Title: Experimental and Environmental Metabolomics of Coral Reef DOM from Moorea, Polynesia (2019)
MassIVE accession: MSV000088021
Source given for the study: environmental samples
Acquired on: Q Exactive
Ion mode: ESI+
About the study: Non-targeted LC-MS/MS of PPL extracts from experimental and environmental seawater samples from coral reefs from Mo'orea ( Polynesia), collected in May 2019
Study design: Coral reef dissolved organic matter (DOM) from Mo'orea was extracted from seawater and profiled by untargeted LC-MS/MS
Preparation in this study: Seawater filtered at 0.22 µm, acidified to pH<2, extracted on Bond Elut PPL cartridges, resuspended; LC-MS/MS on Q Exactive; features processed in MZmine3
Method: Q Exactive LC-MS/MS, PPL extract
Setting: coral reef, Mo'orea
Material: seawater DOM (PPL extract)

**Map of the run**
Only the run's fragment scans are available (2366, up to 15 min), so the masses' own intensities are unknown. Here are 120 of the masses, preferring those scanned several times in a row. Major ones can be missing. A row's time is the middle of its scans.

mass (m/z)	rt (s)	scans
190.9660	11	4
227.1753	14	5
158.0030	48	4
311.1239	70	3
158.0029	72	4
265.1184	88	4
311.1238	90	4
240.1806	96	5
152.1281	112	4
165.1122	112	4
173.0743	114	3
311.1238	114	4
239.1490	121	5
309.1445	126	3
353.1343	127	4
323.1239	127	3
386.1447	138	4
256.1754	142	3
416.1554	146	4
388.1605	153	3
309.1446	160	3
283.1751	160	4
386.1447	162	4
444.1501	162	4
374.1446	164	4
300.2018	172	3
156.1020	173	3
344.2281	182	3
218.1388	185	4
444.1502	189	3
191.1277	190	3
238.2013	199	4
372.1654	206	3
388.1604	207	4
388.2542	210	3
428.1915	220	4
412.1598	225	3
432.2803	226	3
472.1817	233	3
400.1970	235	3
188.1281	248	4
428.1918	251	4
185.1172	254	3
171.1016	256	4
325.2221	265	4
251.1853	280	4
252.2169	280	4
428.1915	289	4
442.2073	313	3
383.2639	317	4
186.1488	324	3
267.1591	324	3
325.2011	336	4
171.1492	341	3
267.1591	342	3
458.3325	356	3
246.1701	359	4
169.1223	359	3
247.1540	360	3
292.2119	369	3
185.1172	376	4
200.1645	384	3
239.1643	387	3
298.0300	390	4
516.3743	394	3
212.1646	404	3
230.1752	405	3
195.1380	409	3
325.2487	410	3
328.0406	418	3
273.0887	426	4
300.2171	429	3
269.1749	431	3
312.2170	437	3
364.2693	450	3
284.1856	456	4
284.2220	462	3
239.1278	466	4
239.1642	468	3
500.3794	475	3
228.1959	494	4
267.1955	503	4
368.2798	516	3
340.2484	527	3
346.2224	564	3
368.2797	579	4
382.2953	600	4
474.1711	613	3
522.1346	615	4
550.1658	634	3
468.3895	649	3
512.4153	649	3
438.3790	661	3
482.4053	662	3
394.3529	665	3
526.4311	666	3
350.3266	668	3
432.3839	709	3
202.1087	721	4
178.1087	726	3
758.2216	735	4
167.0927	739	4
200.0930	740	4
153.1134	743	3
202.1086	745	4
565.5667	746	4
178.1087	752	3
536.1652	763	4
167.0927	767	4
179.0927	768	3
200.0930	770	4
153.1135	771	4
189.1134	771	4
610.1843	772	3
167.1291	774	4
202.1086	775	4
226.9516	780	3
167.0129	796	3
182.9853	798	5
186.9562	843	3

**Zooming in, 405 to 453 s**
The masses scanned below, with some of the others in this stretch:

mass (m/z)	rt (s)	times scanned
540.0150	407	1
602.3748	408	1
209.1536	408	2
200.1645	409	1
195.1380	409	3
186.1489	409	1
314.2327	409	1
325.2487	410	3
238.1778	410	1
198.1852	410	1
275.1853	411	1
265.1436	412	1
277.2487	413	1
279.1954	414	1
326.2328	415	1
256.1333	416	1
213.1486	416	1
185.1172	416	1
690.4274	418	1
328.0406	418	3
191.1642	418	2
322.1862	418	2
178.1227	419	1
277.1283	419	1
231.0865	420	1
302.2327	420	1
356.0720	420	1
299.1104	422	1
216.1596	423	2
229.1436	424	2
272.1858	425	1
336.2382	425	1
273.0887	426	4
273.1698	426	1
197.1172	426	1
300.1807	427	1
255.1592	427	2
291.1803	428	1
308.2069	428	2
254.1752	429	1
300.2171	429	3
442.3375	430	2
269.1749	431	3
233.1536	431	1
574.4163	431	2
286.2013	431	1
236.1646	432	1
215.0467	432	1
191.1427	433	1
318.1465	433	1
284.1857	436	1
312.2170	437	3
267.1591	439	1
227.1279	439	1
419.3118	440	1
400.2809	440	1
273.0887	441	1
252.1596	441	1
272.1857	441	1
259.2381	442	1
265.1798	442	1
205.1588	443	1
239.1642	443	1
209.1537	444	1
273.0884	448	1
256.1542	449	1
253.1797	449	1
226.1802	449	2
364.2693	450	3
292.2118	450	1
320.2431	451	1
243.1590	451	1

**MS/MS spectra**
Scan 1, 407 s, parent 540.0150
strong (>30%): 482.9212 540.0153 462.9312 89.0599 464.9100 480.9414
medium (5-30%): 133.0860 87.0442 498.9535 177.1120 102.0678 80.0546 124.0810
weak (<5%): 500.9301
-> Neutral losses: C3H9N to 480.9414. Small ions: 133.0860 C6H13O3+, 89.0599 C4H9O2+, 87.0442 C4H7O2+. Commonly read as 133.0860 (polyethylene glycol unit), 89.0599 (polyethylene glycol unit), though other structures fit.

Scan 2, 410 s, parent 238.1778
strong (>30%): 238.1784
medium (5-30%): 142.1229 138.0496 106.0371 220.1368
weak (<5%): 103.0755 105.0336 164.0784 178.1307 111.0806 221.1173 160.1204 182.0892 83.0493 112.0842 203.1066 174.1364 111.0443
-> Ion formula C12H25NNaO2+; adduct and structure open. Another ion of the same compound would help confirm this.

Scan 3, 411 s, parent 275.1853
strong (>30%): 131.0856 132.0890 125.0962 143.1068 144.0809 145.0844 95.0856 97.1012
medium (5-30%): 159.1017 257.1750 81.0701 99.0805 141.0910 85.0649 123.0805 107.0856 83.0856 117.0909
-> Ion C14H27O5+, likely [M+H]+ of C14H26O5; structure open. Confidence 0.85.
Peak assignments:
  m/z 81.0701 C6H9+ (C8H18O5 lost)
  m/z 83.0856 C6H11+ (C8H16O5 lost)
  m/z 85.0649 C5H9O+ (C9H18O4 lost)
  m/z 95.0856 C7H11+ (C7H16O5 lost)
  m/z 97.1012 C7H13+ (C7H14O5 lost)
  m/z 99.0805 C6H11O+ (C8H16O4 lost)
  m/z 107.0856 C8H11+
  m/z 117.0909 C6H13O2+ (C8H14O3 lost)
  m/z 123.0805 C8H11O+
  m/z 125.0962 C8H13O+ (C6H14O4 lost)
  m/z 131.0856 C10H11+
  m/z 141.0910 C8H13O2+ (C6H14O3 lost)
  m/z 143.1068 C8H15O2+ (C6H12O3 lost)
  m/z 159.1017 C8H15O3+ (C6H12O2 lost)
  m/z 257.1750 C14H25O4+ (H2O lost)

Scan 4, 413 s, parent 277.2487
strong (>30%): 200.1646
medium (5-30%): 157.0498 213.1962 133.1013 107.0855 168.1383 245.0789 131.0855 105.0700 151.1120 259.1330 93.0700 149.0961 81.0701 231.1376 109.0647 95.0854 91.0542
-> Ranked ion formulas (unconfirmed): C14H33N2O3+, score 0.25.

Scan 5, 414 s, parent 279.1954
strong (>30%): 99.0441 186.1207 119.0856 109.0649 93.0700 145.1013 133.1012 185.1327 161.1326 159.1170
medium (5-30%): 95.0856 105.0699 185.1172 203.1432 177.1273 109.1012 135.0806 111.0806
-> Ion C17H27O3+, likely [M+H]+ of C17H26O3; structure open. Confidence 0.85.
Peak assignments:
  m/z 93.0700 C7H9+ (C10H18O3 lost)
  m/z 95.0856 C7H11+ (C10H16O3 lost)
  m/z 99.0441 C5H7O2+ (C12H20O lost)
  m/z 105.0699 C8H9+ (C9H18O3 lost)
  m/z 109.0649 C7H9O+ (C10H18O2 lost)
  m/z 109.1012 C8H13+ (C9H14O3 lost)
  m/z 111.0806 C7H11O+ (C10H16O2 lost)
  m/z 119.0856 C9H11+ (C8H16O3 lost)
  m/z 133.1012 C10H13+ (C7H14O3 lost)
  m/z 135.0806 C9H11O+ (C8H16O2 lost)
  m/z 145.1013 C11H13+ (C6H14O3 lost)
  m/z 159.1170 C12H15+ (C5H12O3 lost)
  m/z 161.1326 C12H17+ (C5H10O3 lost)
  m/z 177.1273 C12H17O+ (C5H10O2 lost)
  m/z 185.1172 C10H17O3+ (C7H10 lost)
  m/z 185.1327 C14H17+
  m/z 203.1432 C14H19O+ (C3H8O2 lost)

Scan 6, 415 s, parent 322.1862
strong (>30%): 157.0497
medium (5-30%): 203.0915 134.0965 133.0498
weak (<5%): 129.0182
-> Ion C14H28NO7+, likely [M+NH4]+ of C14H24O7; structure open. Confidence 0.80.
Peak assignments:
  m/z 129.0182 C5H5O4+
  m/z 133.0498 C5H9O4+ (C9H19NO3 lost)
  m/z 157.0497 C7H9O4+
  m/z 203.0915 C9H15O5+ (C5H13NO2 lost)

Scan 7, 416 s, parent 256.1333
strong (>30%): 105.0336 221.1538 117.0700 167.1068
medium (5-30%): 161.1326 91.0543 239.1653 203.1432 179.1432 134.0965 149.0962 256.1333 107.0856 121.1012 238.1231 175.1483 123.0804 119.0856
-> [M+H]+ of C16H17NO2; a weak lead is N-Benzoyl-L-phenylalaninol, O=C(NC(CO)Cc1ccccc1)c1ccccc1 or something close to it. Confidence 0.70.
Possible structures for C16H17NO2 [M+H]+ (probability):
  0.22 N-Benzoyl-L-phenylalaninol, O=C(NC(CO)Cc1ccccc1)c1ccccc1
  0.78 none of these
Peak assignments:
  m/z 91.0543 C7H7+ (C9H11NO2 lost)
  m/z 105.0336 C7H5O+ (C9H13NO lost)
  m/z 107.0856 C8H11+ (C8H7NO2 lost)
  m/z 117.0700 C9H9+ (C7H9NO2 lost)
  m/z 119.0856 C9H11+ (C7H7NO2 lost)
  m/z 121.1012 C9H13+ (C7H5NO2 lost)
  m/z 123.0804 C8H11O+ (C8H7NO lost)
  m/z 134.0965 C9H12N+ (C7H6O2 lost)
  m/z 149.0962 C10H13O+ (C6H5NO lost)
  m/z 167.1068 C10H15O2+ (C6H3N lost)
  m/z 238.1231 C16H16NO+ (H2O lost)
  m/z 256.1333 C16H18NO2+ (precursor)

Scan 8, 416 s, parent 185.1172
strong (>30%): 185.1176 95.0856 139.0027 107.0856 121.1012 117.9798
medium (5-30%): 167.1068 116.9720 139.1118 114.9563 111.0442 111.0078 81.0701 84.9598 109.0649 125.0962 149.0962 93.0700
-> Ion C10H17O3+, likely [M+H]+ of C10H16O3; structure open. Confidence 0.79.
Peak assignments:
  m/z 81.0701 C6H9+ (C4H8O3 lost)
  m/z 93.0700 C7H9+ (C3H8O3 lost)
  m/z 95.0856 C7H11+ (C3H6O3 lost)
  m/z 107.0856 C8H11+ (C2H6O3 lost)
  m/z 109.0649 C7H9O+ (C3H8O2 lost)
  m/z 111.0442 C6H7O2+ (C4H10O lost)
  m/z 121.1012 C9H13+ (CH2O2 + H2O lost)
  m/z 125.0962 C8H13O+ (C2H4O2 lost)
  m/z 139.1118 C9H15O+ (CH2O2 lost)
  m/z 149.0962 C10H13O+ (2 H2O lost)
  m/z 167.1068 C10H15O2+ (H2O lost)
  m/z 185.1176 C10H17O3+ (precursor)

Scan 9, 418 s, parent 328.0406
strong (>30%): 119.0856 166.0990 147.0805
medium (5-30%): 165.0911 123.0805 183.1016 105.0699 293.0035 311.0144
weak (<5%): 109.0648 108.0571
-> Ranked ion formulas (unconfirmed): C14H15ClNO4S+, score 0.37. Small ions: 123.0805 C8H11O+, 119.0856 C9H11+, 105.0699 C8H9+.

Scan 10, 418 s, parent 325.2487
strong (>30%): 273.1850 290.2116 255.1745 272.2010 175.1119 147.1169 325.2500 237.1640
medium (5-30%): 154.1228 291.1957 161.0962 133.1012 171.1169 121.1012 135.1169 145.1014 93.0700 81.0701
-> Ion C18H33N2O3+, likely [M+H]+ of C18H32N2O3; structure open. This scan alone may not settle the call. Confidence 0.85.
Peak assignments:
  m/z 81.0701 C6H9+
  m/z 93.0700 C7H9+
  m/z 121.1012 C9H13+
  m/z 133.1012 C10H13+ (C8H20N2O3 lost)
  m/z 135.1169 C10H15+ (C8H18N2O3 lost)
  m/z 145.1014 C11H13+
  m/z 147.1169 C11H15+ (C7H18N2O3 lost)
  m/z 154.1228 C9H16NO+ (C9H17NO2 lost)
  m/z 161.0962 C11H13O+
  m/z 171.1169 C13H15+
  m/z 175.1119 C12H15O+
  m/z 272.2010 C18H26NO+ (2 H2O + NH3 lost)
  m/z 290.2116 C18H28NO2+ (H2O + NH3 lost)
  m/z 325.2500 C18H33N2O3+ (precursor)

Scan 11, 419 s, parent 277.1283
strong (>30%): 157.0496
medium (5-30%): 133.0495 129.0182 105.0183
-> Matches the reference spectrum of Triethyl citrate. Formula C12H20O7, ion [M+H]+, structure CCOC(=O)CC(O)(CC(=O)OCC)C(=O)OCC.
Peak assignments:
  m/z 105.0183 C3H5O4+ (C9H16O3 lost)
  m/z 129.0182 C5H5O4+ (C7H16O3 lost)
  m/z 133.0495 C5H9O4+ (C7H12O3 lost)
  m/z 157.0496 C7H9O4+ (C5H12O3 lost)

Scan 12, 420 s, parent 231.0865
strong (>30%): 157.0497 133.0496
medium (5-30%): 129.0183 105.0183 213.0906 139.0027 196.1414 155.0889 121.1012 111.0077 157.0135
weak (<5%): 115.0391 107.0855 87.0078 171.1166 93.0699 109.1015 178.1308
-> Ion C10H15O6+, likely [M+H]+ of C10H14O6; structure open. Confidence 0.73.
Possible structures (probability):
  0.07 5-ethoxy-3-ethoxycarbonyl-3-hydroxy-5-oxopentanoic acid, CCOC(=O)CC(O)(CC(=O)O)C(=O)OCC as [M+H-H2O]+
  0.06 CCOC(=O)CC(=O)CC(=O)C(=O)OCC as [M+H]+ (in silico)
  0.05 CCOC(=O)CC(O)(CC(=O)OCC)C(=O)O as [M+H-H2O]+
  0.82 none of these
Peak assignments:
  m/z 87.0078 C3H3O3+ (C7H12O3 lost)
  m/z 93.0699 C7H9+ (C3H6O6 lost)
  m/z 105.0183 C3H5O4+ (C7H10O2 lost)
  m/z 107.0855 C8H11+ (C2H4O6 lost)
  m/z 109.1015 C8H13+ (C2H2O6 lost)
  m/z 111.0077 C5H3O3+ (C5H12O3 lost)
  m/z 115.0391 C5H7O3+ (C5H8O3 lost)
  m/z 129.0183 C5H5O4+ (C5H10O2 lost)
  m/z 133.0496 C5H9O4+ (C5H6O2 lost)
  m/z 157.0135 C6H5O5+ (C4H10O lost)
  m/z 157.0497 C7H9O4+ (C3H6O2 lost)

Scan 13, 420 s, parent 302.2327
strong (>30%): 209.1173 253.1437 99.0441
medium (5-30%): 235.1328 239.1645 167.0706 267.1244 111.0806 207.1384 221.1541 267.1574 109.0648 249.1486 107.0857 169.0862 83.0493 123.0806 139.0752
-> Best ion formula, uncertain: C16H32NO4+.

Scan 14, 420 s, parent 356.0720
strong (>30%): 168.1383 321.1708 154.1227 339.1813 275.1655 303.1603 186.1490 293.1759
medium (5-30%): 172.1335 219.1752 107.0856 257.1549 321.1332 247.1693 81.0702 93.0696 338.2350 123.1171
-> Small ions: 154.1227 C9H16NO+, 123.1171 C9H15+, 107.0856 C8H11+, 93.0696 C7H9+, 81.0702 C6H9+.

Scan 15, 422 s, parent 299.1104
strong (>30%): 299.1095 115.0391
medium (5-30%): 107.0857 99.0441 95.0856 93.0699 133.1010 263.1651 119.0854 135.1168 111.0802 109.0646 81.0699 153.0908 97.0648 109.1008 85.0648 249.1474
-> Appears at about the same time as scan 11, and the two masses fit one molecule, C12H20O7, as [M+H]+ there and [M+Na]+ here. [M+Na]+ of C12H20O7; probably Triethyl citrate, CCOC(=O)CC(O)(CC(=O)OCC)C(=O)OCC or a near isomer. Another ion of the same compound would help confirm this. Confidence 0.75.
Peak assignments:
  m/z 81.0699 C6H9+
  m/z 85.0648 C5H9O+
  m/z 93.0699 C7H9+
  m/z 95.0856 C7H11+
  m/z 97.0648 C6H9O+
  m/z 99.0441 C5H7O2+
  m/z 107.0857 C8H11+ (C4H9NaO7 lost)
  m/z 109.0646 C7H9O+ (C5H11NaO6 lost)
  m/z 109.1008 C8H13+ (C4H7NaO7 lost)
  m/z 111.0802 C7H11O+ (C5H9NaO6 lost)
  m/z 115.0391 C5H7O3+ (C7H13NaO4 lost)
  m/z 119.0854 C9H11+
  m/z 133.1010 C10H13+
  m/z 135.1168 C10H15+ (C2H5NaO7 lost)
  m/z 153.0908 C9H13O2+ (C3H7NaO5 lost)
  m/z 299.1095 C12H20NaO7+ (precursor)

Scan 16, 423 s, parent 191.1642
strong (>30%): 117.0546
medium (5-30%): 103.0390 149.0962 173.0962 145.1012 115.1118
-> Best ion formula, uncertain: C10H23O3+. Another ion of the same compound would help confirm this. Some main peaks are unassigned, so the spectrum may be mixed.

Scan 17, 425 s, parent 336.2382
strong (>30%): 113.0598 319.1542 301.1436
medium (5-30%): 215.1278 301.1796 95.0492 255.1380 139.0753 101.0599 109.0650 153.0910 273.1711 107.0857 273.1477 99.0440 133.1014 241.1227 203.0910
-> Ion C16H34NO6+, likely [M+NH4]+ of C16H30O6; structure open. This scan alone may not settle the call. Confidence 0.82.
Peak assignments:
  m/z 95.0492 C6H7O+
  m/z 99.0440 C5H7O2+
  m/z 101.0599 C5H9O2+
  m/z 107.0857 C8H11+
  m/z 109.0650 C7H9O+
  m/z 113.0598 C6H9O2+
  m/z 133.1014 C10H13+
  m/z 139.0753 C8H11O2+
  m/z 153.0910 C9H13O2+

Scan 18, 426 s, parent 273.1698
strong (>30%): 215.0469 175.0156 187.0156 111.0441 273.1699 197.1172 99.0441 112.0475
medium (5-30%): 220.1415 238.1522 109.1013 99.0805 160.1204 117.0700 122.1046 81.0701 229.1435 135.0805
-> Best ion formula, uncertain: C14H25O5+. Another ion of the same compound would help confirm this. Some main peaks are unassigned, so the spectrum may be mixed.

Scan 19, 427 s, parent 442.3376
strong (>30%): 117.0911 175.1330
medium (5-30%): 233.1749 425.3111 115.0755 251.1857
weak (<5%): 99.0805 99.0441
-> [M+NH4]+ of C21H44O8, probably PPG (7), CC(O)COC(C)COC(C)COC(C)COC(C)COC(C)COC(C)CO. Confidence 0.76.
Possible structures for C21H44O8 [M+NH4]+ (probability):
  0.76 PPG (7), CC(O)COC(C)COC(C)COC(C)COC(C)COC(C)COC(C)CO
  0.04 CC(O)COCC(C)OCC(C)OCC(C)OCC(C)OCC(C)OCC(C)O
  0.20 none of these
Peak assignments:
  m/z 99.0441 C5H7O2+
  m/z 99.0805 C6H11O+
  m/z 115.0755 C6H11O2+
  m/z 117.0911 C6H13O2+
  m/z 175.1330 C9H19O3+
  m/z 233.1749 C12H25O4+
  m/z 251.1857 C12H27O5+ (C9H21NO3 lost)
  m/z 425.3111 C21H45O8+ (NH3 lost)

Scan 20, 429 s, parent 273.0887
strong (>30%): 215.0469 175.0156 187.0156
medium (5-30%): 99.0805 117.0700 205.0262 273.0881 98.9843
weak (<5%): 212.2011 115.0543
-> Best ion formula, uncertain: C12H18O5P+. Confidence 0.78.
Peak assignments:
  m/z 98.9843 H4O4P+ (C12H14O lost)
  m/z 99.0805 C6H11O+ (C6H7O4P lost)
  m/z 115.0543 C9H7+
  m/z 117.0700 C9H9+ (C3H9O5P lost)
  m/z 175.0156 C6H8O4P+ (C6H10O lost)
  m/z 187.0156 C7H8O4P+ (C5H10O lost)
  m/z 205.0262 C7H10O5P+ (C5H8 lost)
  m/z 215.0469 C9H12O4P+ (C3H6O lost)
  m/z 273.0881 C12H18O5P+ (precursor)

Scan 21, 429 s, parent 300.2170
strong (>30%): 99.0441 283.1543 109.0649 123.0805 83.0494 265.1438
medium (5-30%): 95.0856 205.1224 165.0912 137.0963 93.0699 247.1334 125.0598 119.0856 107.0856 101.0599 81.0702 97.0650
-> Best ion formula, uncertain: C16H30NO4+. This scan alone may not settle the call. Confidence 0.70.
Peak assignments:
  m/z 81.0702 C6H9+
  m/z 83.0494 C5H7O+
  m/z 93.0699 C7H9+
  m/z 95.0856 C7H11+
  m/z 97.0650 C6H9O+
  m/z 99.0441 C5H7O2+
  m/z 101.0599 C5H9O2+ (C11H21NO2 lost)
  m/z 107.0856 C8H11+ (C8H19NO4 lost)
  m/z 109.0649 C7H9O+ (C9H21NO3 lost)
  m/z 119.0856 C9H11+
  m/z 123.0805 C8H11O+ (C8H19NO3 lost)
  m/z 125.0598 C7H9O2+ (C9H21NO2 lost)
  m/z 137.0963 C9H13O+ (C7H17NO3 lost)
  m/z 165.0912 C10H13O2+
  m/z 205.1224 C13H17O2+

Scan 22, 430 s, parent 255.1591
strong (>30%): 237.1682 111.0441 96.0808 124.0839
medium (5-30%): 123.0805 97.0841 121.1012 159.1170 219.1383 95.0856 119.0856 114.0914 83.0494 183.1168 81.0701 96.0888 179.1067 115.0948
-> Ion C14H23O4+, likely [M+H]+ of C14H22O4; structure open. Confidence 0.80.
Peak assignments:
  m/z 81.0701 C6H9+ (C8H14O4 lost)
  m/z 83.0494 C5H7O+ (C9H16O3 lost)
  m/z 95.0856 C7H11+ (C7H12O4 lost)
  m/z 111.0441 C6H7O2+ (C8H16O2 lost)
  m/z 119.0856 C9H11+ (C5H12O4 lost)
  m/z 121.1012 C9H13+ (C5H10O4 lost)
  m/z 123.0805 C8H11O+ (C6H12O3 lost)
  m/z 159.1170 C12H15+
  m/z 179.1067 C11H15O2+ (C3H8O2 lost)
  m/z 183.1168 C14H15+
  m/z 219.1383 C14H19O2+ (2 H2O lost)

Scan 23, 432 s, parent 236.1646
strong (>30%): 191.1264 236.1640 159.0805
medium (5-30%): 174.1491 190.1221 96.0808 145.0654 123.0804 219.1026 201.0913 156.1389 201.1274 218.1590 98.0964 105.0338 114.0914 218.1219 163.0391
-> Ion formula C14H22NO2+; adduct and structure open.

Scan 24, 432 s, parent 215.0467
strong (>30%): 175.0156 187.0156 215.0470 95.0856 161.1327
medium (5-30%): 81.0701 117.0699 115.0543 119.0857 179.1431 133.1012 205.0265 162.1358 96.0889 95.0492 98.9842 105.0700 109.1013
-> Ion C9H12O4P+, likely [M+H]+ of C9H11O4P; structure open. Confidence 0.87.
Peak assignments:
  m/z 81.0701 C6H9+ (C3H3O4P lost)
  m/z 95.0492 C6H7O+ (C3H5O3P lost)
  m/z 95.0856 C7H11+ (C2HO4P lost)
  m/z 98.9842 H4O4P+ (C9H8 lost)
  m/z 105.0700 C8H9+ (CH3O4P lost)
  m/z 115.0543 C9H7+
  m/z 117.0699 C9H9+ (H3PO4 lost)
  m/z 119.0857 C9H11+ (HO4P lost)
  m/z 175.0156 C6H8O4P+ (C3H4 lost)
  m/z 187.0156 C7H8O4P+ (C2H4 lost)
  m/z 215.0470 C9H12O4P+ (precursor)

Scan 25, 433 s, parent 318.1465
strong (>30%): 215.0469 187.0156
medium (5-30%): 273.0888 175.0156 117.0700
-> Best ion formula, uncertain: C16H25KNO3+. Another ion of the same compound would help confirm this. Confidence 0.51.
Peak assignments:
  m/z 117.0700 C9H9+
  m/z 175.0156 C8H8KO2+ (C8H17NO lost)
  m/z 187.0156 C9H8KO2+ (C7H17NO lost)
  m/z 215.0469 C11H12KO2+ (C5H13NO lost)
  m/z 273.0888 C14H18KO3+ (C2H7N lost)

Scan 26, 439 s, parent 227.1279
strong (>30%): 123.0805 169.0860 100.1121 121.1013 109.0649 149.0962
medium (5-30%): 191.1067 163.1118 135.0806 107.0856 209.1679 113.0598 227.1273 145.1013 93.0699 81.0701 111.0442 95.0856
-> Ion C12H19O4+, likely [M+H]+ of C12H18O4; structure open. Confidence 0.84.
Peak assignments:
  m/z 81.0701 C6H9+ (C6H10O4 lost)
  m/z 93.0699 C7H9+ (C5H10O4 lost)
  m/z 95.0856 C7H11+ (C5H8O4 lost)
  m/z 107.0856 C8H11+ (C4H8O4 lost)
  m/z 109.0649 C7H9O+ (C5H10O3 lost)
  m/z 111.0442 C6H7O2+ (C6H12O2 lost)
  m/z 113.0598 C6H9O2+ (C6H10O2 lost)
  m/z 121.1013 C9H13+ (C3H6O4 lost)
  m/z 123.0805 C8H11O+ (C4H8O3 lost)
  m/z 135.0806 C9H11O+ (C3H8O3 lost)
  m/z 145.1013 C11H13+
  m/z 149.0962 C10H13O+ (C2H6O3 lost)
  m/z 163.1118 C11H15O+ (CH2O2 + H2O lost)
  m/z 169.0860 C9H13O3+ (C3H6O lost)
  m/z 191.1067 C12H15O2+ (2 H2O lost)
  m/z 227.1273 C12H19O4+ (precursor)

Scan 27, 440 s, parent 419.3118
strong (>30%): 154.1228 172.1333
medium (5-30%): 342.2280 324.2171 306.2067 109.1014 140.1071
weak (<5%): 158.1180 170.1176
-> Best ion formula, uncertain: C21H43N2O6+. Confidence 0.75.
Peak assignments:
  m/z 109.1014 C8H13+
  m/z 140.1071 C8H14NO+
  m/z 154.1228 C9H16NO+
  m/z 158.1180 C8H16NO2+
  m/z 170.1176 C9H16NO2+
  m/z 172.1333 C9H18NO2+
  m/z 306.2067 C18H28NO3+
  m/z 324.2171 C18H30NO4+
  m/z 342.2280 C18H32NO5+

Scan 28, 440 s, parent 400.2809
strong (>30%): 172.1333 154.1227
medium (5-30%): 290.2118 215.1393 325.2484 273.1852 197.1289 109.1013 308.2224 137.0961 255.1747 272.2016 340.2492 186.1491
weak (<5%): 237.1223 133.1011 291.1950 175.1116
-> Best ion formula, uncertain: C20H38N3O5+. Confidence 0.72.
Peak assignments:
  m/z 109.1013 C8H13+
  m/z 133.1011 C10H13+
  m/z 137.0961 C9H13O+
  m/z 154.1227 C9H16NO+
  m/z 172.1333 C9H18NO2+
  m/z 175.1116 C12H15O+
  m/z 186.1491 C10H20NO2+
  m/z 197.1289 C10H17N2O2+
  m/z 215.1393 C10H19N2O3+ (C10H19NO2 lost)
  m/z 255.1747 C18H23O+
  m/z 272.2016 C18H26NO+
  m/z 273.1852 C18H25O2+
  m/z 290.2118 C18H28NO2+
  m/z 291.1950 C18H27O3+
  m/z 308.2224 C18H30NO3+ (C2H8N2O2 lost)
  m/z 325.2484 C18H33N2O3+ (C2H5NO2 lost)
  m/z 340.2492 C19H34NO4+ (CH4N2O lost)

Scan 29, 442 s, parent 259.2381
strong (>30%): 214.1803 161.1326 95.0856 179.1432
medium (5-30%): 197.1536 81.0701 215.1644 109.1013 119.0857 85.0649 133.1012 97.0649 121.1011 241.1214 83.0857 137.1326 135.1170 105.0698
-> Best ion formula, uncertain: C14H31N2O2+. Another ion of the same compound would help confirm this. Confidence 0.71.
Peak assignments:
  m/z 81.0701 C6H9+
  m/z 83.0857 C6H11+ (C8H20N2O2 lost)
  m/z 85.0649 C5H9O+ (C9H22N2O lost)
  m/z 95.0856 C7H11+
  m/z 97.0649 C6H9O+
  m/z 105.0698 C8H9+
  m/z 109.1013 C8H13+
  m/z 119.0857 C9H11+
  m/z 121.1011 C9H13+
  m/z 133.1012 C10H13+
  m/z 135.1170 C10H15+
  m/z 137.1326 C10H17+
  m/z 214.1803 C12H24NO2+ (C2H7N lost)

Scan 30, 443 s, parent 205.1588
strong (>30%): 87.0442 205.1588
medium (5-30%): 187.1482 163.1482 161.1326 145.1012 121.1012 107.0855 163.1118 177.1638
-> Ion formula C14H21O+; adduct and structure open. Some main peaks are unassigned, so the spectrum may be mixed.

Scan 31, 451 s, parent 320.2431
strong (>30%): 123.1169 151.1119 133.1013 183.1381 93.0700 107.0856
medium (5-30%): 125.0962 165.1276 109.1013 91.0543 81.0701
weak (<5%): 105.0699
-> Ion C16H34NO5+, likely [M+NH4]+ of C16H30O5; structure open. Confidence 0.89.
Peak assignments:
  m/z 81.0701 C6H9+
  m/z 91.0543 C7H7+
  m/z 93.0700 C7H9+
  m/z 105.0699 C8H9+
  m/z 107.0856 C8H11+
  m/z 109.1013 C8H13+
  m/z 123.1169 C9H15+
  m/z 125.0962 C8H13O+
  m/z 133.1013 C10H13+
  m/z 151.1119 C10H15O+
  m/z 165.1276 C11H17O+

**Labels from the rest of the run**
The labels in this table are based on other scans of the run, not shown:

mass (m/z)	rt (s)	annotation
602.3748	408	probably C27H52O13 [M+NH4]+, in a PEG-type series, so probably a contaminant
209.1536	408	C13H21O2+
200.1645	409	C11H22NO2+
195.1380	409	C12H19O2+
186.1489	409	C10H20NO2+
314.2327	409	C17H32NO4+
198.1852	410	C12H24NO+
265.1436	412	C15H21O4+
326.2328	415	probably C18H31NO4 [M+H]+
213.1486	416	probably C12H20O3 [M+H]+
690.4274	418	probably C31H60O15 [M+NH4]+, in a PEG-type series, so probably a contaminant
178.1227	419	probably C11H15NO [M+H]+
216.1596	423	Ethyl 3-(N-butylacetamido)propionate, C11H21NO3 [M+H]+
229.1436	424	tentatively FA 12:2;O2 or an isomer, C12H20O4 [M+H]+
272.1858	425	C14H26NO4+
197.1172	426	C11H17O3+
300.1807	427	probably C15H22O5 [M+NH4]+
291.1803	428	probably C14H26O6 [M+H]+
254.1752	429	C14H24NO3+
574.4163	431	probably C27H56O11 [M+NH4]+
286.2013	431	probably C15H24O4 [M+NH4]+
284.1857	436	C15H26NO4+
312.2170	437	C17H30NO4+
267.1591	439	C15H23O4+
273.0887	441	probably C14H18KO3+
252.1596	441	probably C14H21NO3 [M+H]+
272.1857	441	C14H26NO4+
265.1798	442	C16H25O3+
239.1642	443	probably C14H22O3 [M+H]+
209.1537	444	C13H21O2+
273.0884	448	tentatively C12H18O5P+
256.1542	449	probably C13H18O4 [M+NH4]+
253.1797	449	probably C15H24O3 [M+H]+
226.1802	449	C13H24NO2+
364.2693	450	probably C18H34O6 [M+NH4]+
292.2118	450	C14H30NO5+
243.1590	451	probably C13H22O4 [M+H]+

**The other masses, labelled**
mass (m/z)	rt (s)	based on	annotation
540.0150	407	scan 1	unassigned
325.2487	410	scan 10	probably C18H32N2O3 [M+H]+
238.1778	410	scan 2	probably C12H25NNaO2+
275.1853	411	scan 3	probably C14H26O5 [M+H]+
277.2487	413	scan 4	unassigned
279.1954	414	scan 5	probably C17H26O3 [M+H]+
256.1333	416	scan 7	tentatively N-Benzoyl-L-phenylalaninol or an isomer, C16H17NO2 [M+H]+
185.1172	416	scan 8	probably C10H16O3 [M+H]+
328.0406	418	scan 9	unassigned
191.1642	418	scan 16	tentatively C10H23O3+ (the spectrum may be mixed)
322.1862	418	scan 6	probably C14H24O7 [M+NH4]+
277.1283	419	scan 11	putatively Triethyl citrate, C12H20O7 [M+H]+, usually a lab contaminant
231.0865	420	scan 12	probably C10H14O6 [M+H]+
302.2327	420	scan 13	tentatively C16H32NO4+
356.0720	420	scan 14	unassigned
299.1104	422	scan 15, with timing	probably [M+Na]+ of the molecule that gives 277.1283 (putatively Triethyl citrate), usually a lab contaminant
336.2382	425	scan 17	probably C16H30O6 [M+NH4]+
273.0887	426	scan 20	tentatively C12H18O5P+
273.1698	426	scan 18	tentatively C14H25O5+ (the spectrum may be mixed)
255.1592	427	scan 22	probably C14H22O4 [M+H]+
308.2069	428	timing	probably [M+NH4]+ of the molecule that gives 291.1803 (C14H26O6)
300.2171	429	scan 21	tentatively C16H30NO4+
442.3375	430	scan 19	likely PPG (7), C21H44O8 [M+NH4]+, usually a lab contaminant
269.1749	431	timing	probably [M+H]+ of the molecule that gives 286.2013 (C15H24O4)
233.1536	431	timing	probably [M+H-2H2O]+ of the molecule that gives 286.2013 (C15H24O4)
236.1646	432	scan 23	probably C14H22NO2+
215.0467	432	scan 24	probably C9H11O4P [M+H]+
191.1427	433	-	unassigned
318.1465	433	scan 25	tentatively C16H25KNO3+
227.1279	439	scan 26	probably C12H18O4 [M+H]+
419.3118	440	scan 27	tentatively C21H43N2O6+
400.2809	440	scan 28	tentatively C20H38N3O5+
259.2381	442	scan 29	tentatively C14H31N2O2+
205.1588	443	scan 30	probably C14H21O+ (the spectrum may be mixed)
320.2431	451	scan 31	probably C16H30O5 [M+NH4]+

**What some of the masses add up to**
- At 419 s, 2 masses probably come from one molecule, putatively Triethyl citrate (C12H20O7), usually a lab contaminant: 277.1283 [M+H]+ and 299.1104 [M+Na]+.
- At 428 s, 2 masses probably come from one molecule, C14H26O6: 291.1803 [M+H]+ and 308.2069 [M+NH4]+.
- At 431 s, 3 masses probably come from one molecule, C15H24O4: 286.2013 [M+NH4]+, 269.1749 [M+H]+ and 233.1536 [M+H-2H2O]+.